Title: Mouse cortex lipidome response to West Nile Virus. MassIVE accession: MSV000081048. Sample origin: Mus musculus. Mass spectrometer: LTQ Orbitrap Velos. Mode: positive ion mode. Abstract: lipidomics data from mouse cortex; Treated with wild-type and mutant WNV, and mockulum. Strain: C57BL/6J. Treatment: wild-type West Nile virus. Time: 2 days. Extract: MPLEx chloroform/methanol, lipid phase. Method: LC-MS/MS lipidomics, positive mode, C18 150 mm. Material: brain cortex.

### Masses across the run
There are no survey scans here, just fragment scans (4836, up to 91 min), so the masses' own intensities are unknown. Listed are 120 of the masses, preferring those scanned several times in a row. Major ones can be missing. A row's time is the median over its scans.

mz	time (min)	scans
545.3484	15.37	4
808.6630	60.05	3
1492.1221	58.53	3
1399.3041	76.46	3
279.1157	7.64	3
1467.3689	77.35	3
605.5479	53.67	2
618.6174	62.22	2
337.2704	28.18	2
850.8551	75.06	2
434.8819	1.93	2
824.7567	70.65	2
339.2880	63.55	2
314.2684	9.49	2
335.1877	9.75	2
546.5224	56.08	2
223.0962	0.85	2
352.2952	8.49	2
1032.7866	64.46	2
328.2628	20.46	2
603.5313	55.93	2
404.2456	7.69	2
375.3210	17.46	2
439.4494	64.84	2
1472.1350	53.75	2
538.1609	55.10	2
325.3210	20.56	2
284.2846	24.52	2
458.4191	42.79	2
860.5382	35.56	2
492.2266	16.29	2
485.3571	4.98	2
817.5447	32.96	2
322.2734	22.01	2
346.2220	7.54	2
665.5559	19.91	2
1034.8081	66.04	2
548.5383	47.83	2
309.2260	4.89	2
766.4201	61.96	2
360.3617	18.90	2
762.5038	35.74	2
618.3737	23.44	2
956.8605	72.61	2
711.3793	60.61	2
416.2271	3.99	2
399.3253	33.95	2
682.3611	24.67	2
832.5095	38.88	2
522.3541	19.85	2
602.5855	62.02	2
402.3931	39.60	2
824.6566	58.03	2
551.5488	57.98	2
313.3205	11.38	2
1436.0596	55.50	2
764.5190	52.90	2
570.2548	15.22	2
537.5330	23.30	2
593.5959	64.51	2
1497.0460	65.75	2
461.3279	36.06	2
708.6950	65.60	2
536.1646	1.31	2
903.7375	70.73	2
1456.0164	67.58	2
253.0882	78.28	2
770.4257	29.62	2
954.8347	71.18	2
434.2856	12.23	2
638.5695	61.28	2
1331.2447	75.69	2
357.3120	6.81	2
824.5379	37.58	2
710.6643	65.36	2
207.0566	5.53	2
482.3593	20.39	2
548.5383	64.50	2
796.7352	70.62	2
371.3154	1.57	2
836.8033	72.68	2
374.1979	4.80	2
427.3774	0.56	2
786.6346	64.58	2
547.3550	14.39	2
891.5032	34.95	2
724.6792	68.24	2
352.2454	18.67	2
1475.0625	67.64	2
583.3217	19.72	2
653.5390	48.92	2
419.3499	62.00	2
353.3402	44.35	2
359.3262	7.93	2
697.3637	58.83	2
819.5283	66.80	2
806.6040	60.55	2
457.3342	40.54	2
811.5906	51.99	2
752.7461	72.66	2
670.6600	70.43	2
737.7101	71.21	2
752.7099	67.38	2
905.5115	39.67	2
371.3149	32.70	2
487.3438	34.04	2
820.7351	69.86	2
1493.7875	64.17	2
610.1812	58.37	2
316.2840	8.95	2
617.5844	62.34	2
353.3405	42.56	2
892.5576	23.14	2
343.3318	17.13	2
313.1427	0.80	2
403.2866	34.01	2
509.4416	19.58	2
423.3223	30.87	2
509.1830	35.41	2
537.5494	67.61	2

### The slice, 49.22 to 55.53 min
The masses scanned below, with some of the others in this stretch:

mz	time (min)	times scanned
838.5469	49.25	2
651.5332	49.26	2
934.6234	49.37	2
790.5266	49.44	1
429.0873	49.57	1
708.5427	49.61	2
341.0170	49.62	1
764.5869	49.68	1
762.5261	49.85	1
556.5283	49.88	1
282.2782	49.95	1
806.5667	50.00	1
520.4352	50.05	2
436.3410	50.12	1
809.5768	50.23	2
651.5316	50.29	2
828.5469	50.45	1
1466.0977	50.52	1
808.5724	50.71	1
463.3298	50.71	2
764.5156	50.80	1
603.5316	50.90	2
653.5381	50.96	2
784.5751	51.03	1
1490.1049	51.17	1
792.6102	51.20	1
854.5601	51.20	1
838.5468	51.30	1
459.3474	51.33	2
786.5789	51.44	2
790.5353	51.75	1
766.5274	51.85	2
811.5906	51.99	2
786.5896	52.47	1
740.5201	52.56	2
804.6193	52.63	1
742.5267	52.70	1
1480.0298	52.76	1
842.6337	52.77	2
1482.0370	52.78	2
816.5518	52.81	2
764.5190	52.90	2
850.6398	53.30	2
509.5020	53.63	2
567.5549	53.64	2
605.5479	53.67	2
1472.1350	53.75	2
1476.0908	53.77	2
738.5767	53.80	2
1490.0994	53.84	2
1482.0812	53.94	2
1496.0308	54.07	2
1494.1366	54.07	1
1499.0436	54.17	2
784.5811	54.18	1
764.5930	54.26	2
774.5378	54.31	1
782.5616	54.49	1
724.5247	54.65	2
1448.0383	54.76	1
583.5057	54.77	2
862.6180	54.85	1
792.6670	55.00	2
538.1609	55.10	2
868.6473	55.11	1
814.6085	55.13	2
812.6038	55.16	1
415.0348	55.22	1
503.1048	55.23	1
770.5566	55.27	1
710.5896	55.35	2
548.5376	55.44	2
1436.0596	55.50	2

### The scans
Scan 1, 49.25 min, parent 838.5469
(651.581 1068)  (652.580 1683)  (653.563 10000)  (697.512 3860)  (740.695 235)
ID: Best ion formula, uncertain: C46H79NO10P+. What was isolated is the M+2 isotope of that ion.

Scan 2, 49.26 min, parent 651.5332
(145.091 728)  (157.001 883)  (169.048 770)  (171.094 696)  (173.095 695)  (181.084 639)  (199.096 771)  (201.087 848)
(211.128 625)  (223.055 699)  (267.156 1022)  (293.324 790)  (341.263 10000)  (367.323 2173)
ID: The ion is C43H71O4+. This scan alone may not settle the call. Some main peaks are unassigned, so the spectrum may be mixed.

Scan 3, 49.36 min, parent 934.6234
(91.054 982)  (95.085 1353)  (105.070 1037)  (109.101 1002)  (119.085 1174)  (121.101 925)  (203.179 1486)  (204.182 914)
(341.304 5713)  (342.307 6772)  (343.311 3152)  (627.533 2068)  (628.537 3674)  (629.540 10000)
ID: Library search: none. No formula scored well. Low-mass fragments fit 121.101 C9H13+, 119.085 C9H11+, 109.101 C8H13+, 105.070 C8H9+, 95.085 C7H11+, 91.054 C7H7+.

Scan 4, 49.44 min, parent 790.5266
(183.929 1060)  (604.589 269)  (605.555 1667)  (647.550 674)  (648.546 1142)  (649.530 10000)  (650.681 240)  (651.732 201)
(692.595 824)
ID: Best ion formula, uncertain: C45H75NO8P+. What was isolated is the M+2 isotope of that ion.

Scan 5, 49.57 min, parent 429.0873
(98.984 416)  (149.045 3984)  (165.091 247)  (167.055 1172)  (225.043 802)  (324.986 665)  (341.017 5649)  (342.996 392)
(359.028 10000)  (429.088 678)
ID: Reads as siloxane background ion.

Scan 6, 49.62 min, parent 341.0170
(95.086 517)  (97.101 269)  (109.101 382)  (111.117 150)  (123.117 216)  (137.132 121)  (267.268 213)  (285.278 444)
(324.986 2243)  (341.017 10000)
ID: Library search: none. Formula candidates: C10H15O9P2+ 0.24. Low-mass fragments fit 137.132 C10H17+, 123.117 C9H15+, 111.117 C8H15+, 109.101 C8H13+, 97.101 C7H13+, 95.086 C7H11+.

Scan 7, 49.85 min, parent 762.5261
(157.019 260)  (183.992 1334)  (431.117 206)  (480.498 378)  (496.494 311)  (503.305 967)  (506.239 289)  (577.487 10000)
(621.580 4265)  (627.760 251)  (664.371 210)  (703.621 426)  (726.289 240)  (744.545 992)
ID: A weak lead: PS 34:1, C40H76NO10P, [M+H]+. This scan alone may not settle the call.
Peaks:
577.487 C39H63NO2+•
183.992 C7H5O4P+•

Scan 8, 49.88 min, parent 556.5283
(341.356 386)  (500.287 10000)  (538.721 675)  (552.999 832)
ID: Best ion formula, uncertain: C34H70NO4+. Some main peaks are unassigned, so the spectrum may be mixed.

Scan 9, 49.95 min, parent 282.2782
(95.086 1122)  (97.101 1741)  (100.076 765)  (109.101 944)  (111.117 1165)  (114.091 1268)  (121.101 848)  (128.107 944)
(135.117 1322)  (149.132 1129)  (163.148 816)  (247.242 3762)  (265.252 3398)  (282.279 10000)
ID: A weak lead: FA 18:1 amide, C18H35NO, [M+H]+.
Peaks:
282.279 C18H36NO+ (precursor)
265.252 C18H33O+ (NH3 lost)
247.242 C18H31+ (H2O + NH3 lost)
149.132 C11H17+
135.117 C10H15+
128.107 C7H14NO+
121.101 C9H13+
114.091 C6H12NO+
111.117 C8H15+
109.101 C8H13+
100.076 C5H10NO+
97.101 C7H13+
95.086 C7H11+

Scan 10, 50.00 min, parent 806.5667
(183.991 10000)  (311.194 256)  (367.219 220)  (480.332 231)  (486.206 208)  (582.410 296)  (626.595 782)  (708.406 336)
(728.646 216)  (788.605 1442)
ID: Best ion formula, uncertain: C46H81NO8P+.

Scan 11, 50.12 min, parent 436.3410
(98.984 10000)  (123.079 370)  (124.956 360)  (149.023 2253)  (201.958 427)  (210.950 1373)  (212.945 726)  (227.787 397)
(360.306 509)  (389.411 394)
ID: Best ion formula, uncertain: C26H46NO4+. Some main peaks are unassigned, so the spectrum may be mixed.

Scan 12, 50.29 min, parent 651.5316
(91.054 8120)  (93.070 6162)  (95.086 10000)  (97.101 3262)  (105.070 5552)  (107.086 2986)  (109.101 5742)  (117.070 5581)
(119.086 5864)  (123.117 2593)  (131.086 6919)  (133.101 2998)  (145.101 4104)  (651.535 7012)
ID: The ion is C43H71O4+.
Peaks:
651.535 C43H71O4+ (precursor)
145.101 C11H13+
133.101 C10H13+
131.086 C10H11+
123.117 C9H15+
119.086 C9H11+
117.070 C9H9+
109.101 C8H13+
107.086 C8H11+
105.070 C8H9+
97.101 C7H13+
95.086 C7H11+
93.070 C7H9+
91.054 C7H7+

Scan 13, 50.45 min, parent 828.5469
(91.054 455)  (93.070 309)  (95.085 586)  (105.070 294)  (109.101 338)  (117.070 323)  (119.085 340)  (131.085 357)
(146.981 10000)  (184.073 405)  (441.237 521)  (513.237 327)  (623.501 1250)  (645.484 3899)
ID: Lipid PC 38:6 (C46H80NO8P, [M+Na]+); chains and positions are not fixed.
Peaks:
441.237 C21H39NaO6P+
146.981 C2H5NaO4P+
95.085 C7H11+
91.054 C7H7+

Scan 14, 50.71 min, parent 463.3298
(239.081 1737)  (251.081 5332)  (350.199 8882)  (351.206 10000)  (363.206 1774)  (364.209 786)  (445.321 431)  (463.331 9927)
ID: Tentatively 1,4-bis(octylamino)anthracene-9,10-dione, CCCCCCCCNc1ccc(NCCCCCCCC)c2c1C(=O)c1ccccc1C2=O or a related isomer (C30H42N2O2, [M+H]+).
Peaks:
463.331 C30H43N2O2+ (precursor)
445.321 C30H41N2O+ (H2O lost)
363.206 C23H27N2O2+
351.206 C22H27N2O2+
350.199 C22H26N2O2+•
251.081 C15H11N2O2+
239.081 C14H11N2O2+
Ranked candidates for C30H42N2O2 [M+H]+:
1,4-bis(octylamino)anthracene-9,10-dione, CCCCCCCCNc1ccc(NCCCCCCCC)c2c1C(=O)c1ccccc1C2=O, p=0.26
1,4-bis(2-ethylhexylamino)anthracene-9,10-dione, CCCCC(CC)CNc1ccc(NCC(CC)CCCC)c2c1C(=O)c1ccccc1C2=O, p=0.26
something else, p=0.48

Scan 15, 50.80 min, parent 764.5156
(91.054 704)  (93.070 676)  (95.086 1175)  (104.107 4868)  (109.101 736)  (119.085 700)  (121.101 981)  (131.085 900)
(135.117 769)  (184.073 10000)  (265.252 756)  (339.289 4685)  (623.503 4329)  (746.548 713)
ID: The ion is C43H75NO8P+.
Peaks:
623.503 C41H67O4+
339.289 C21H39O3+
265.252 C18H33O+
184.073 C5H15NO4P+
135.117 C10H15+
131.085 C10H11+
121.101 C9H13+
119.085 C9H11+
109.101 C8H13+
104.107 C5H14NO+
95.086 C7H11+
93.070 C7H9+
91.054 C7H7+

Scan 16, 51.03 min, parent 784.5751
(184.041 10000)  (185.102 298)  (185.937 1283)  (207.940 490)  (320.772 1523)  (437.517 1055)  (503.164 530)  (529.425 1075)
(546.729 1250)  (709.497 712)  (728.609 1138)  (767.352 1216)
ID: Best ion formula, uncertain: C44H81NO8P+. What was isolated is the M+2 isotope of that ion.

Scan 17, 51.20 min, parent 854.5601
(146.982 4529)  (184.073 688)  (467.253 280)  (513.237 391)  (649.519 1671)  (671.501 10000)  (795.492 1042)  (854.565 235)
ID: C48H82NNaO8P+; most likely C48H82NO8P as [M+Na]+. No structure assigned. Class: Glycerophospholipids.
Peaks:
854.565 C48H82NNaO8P+ (precursor)
795.492 C45H73NaO8P+ (C3H9N lost)
146.982 C2H5NaO4P+

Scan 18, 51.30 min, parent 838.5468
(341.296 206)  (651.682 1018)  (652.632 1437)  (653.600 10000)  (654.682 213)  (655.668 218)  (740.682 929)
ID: The ion is C46H79NO10P+. What was isolated is the M+2 isotope of that ion.

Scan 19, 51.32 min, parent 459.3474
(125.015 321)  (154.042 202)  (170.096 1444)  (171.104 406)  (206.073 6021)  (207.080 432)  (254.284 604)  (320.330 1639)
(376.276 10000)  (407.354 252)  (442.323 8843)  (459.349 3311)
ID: Best ion formula, uncertain: C29H48ClN2+.
Peaks:
459.349 C29H48ClN2+ (precursor)
442.323 C29H45ClN+ (NH3 lost)
376.276 C24H39ClN+ (C5H9N lost)
320.330 C22H42N+
254.284 C17H36N+
206.073 C12H13ClN+
170.096 C12H12N+

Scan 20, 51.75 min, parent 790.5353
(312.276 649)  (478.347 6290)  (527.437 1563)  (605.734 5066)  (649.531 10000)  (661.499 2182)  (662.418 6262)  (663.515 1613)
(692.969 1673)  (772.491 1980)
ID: Best ion formula, uncertain: C45H77NO8P+.
Peaks:
662.418 C37H61NO7P+
649.531 C40H74O4P+

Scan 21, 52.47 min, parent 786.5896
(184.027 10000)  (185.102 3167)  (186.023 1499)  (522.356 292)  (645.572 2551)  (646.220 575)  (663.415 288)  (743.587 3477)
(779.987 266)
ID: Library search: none. No formula scored well. Neutral losses: HNCO to 743.587, C2H8NO4P to 645.572.

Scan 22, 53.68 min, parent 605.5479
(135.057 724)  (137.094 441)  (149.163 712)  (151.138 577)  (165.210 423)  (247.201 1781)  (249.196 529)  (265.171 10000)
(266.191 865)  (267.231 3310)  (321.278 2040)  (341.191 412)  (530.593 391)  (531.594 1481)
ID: The ion is C39H73O4+. This scan alone may not settle the call.

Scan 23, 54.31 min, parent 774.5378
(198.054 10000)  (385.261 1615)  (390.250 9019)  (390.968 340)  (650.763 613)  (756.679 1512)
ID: Best ion formula, uncertain: C45H77NO7P+. This scan alone may not settle the call.
Peaks:
385.261 C24H35NO3+•
198.054 C12H8NO2+

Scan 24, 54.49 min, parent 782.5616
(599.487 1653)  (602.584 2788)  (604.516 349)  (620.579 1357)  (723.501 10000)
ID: Best ion formula, uncertain: C42H82NNaO8P+. This scan alone may not settle the call. Some main peaks are unassigned, so the spectrum may be mixed.

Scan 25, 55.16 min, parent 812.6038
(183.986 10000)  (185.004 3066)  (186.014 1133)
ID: Best ion formula, uncertain: C46H85NO8P+. What was isolated is the M+2 isotope of that ion.

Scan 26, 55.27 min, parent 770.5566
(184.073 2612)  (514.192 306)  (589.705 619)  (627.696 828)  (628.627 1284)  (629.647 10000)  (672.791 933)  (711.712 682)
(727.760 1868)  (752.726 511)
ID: Best ion formula, uncertain: C43H79NO8P+. What was isolated is the M+2 isotope of that ion.

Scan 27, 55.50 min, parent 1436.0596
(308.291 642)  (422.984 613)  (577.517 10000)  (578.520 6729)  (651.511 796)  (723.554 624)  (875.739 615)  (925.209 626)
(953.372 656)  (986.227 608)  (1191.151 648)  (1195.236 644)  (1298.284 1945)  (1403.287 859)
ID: Best ion formula, uncertain: C78H153N2O16P2+. Another ion of the same compound would help confirm this. Some main peaks are unassigned, so the spectrum may be mixed.

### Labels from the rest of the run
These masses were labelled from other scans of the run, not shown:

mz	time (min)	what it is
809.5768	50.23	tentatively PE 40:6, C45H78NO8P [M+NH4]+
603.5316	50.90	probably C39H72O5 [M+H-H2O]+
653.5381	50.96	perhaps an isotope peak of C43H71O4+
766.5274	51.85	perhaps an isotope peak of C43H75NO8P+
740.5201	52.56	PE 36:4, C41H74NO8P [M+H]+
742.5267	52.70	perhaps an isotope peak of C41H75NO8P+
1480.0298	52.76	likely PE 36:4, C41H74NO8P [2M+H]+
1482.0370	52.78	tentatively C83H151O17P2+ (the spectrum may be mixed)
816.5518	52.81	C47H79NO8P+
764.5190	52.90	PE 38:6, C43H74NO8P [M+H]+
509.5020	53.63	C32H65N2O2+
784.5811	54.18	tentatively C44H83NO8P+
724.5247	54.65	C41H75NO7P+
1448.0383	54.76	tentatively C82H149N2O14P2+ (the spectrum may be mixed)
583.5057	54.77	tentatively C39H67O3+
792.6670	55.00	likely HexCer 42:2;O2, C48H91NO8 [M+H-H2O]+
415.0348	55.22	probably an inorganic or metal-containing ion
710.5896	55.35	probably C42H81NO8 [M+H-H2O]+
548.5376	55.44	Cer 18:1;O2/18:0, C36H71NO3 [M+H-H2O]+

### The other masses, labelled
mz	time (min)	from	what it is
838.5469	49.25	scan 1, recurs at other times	perhaps an isotope peak of C46H79NO10P+ (perhaps background, or a peak's tail)
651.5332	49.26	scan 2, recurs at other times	probably C43H71O4+ (the spectrum may be mixed) (perhaps background, or a peak's tail)
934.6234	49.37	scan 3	unknown
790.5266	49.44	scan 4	perhaps an isotope peak of C45H75NO8P+
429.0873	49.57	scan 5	probably a siloxane background ion
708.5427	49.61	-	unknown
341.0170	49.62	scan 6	unknown
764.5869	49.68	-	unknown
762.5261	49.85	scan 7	tentatively PS 34:1, C40H76NO10P [M+H]+
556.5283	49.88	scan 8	tentatively C34H70NO4+ (the spectrum may be mixed)
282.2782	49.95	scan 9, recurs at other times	tentatively FA 18:1 amide, C18H35NO [M+H]+, usually a lab contaminant (perhaps background, or a peak's tail)
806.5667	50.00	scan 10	tentatively C46H81NO8P+
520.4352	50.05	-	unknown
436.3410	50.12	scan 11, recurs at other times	tentatively C26H46NO4+ (the spectrum may be mixed) (perhaps background, or a peak's tail)
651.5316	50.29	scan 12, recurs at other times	C43H71O4+ (perhaps background, or a peak's tail)
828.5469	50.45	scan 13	PC 38:6, C46H80NO8P [M+Na]+
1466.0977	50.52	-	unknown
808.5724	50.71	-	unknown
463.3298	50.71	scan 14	tentatively 1,4-bis(octylamino)anthracene-9,10-dione or an isomer, C30H42N2O2 [M+H]+, usually a lab contaminant
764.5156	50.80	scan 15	C43H75NO8P+
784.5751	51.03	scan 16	perhaps an isotope peak of C44H81NO8P+
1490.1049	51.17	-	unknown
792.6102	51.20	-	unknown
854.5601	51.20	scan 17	probably C48H82NO8P [M+Na]+
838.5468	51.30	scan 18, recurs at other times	perhaps an isotope peak of C46H79NO10P+ (perhaps background, or a peak's tail)
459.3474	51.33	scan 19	tentatively C29H48ClN2+
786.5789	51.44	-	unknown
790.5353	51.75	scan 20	tentatively C45H77NO8P+
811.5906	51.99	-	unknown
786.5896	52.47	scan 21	unknown
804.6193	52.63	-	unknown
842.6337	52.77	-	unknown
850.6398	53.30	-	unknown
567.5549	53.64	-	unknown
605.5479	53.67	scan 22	probably C39H73O4+
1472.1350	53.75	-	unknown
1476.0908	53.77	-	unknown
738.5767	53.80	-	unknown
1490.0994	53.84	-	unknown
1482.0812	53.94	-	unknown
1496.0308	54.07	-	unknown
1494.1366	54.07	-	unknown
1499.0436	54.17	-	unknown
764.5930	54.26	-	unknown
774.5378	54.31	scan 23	tentatively C45H77NO7P+
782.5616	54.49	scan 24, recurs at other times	tentatively C42H82NNaO8P+ (the spectrum may be mixed) (perhaps background, or a peak's tail)
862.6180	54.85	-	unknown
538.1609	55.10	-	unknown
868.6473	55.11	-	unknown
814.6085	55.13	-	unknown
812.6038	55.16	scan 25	perhaps an isotope peak of C46H85NO8P+
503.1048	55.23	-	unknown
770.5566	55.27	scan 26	perhaps an isotope peak of C43H79NO8P+
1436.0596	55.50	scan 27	tentatively C78H153N2O16P2+ (the spectrum may be mixed)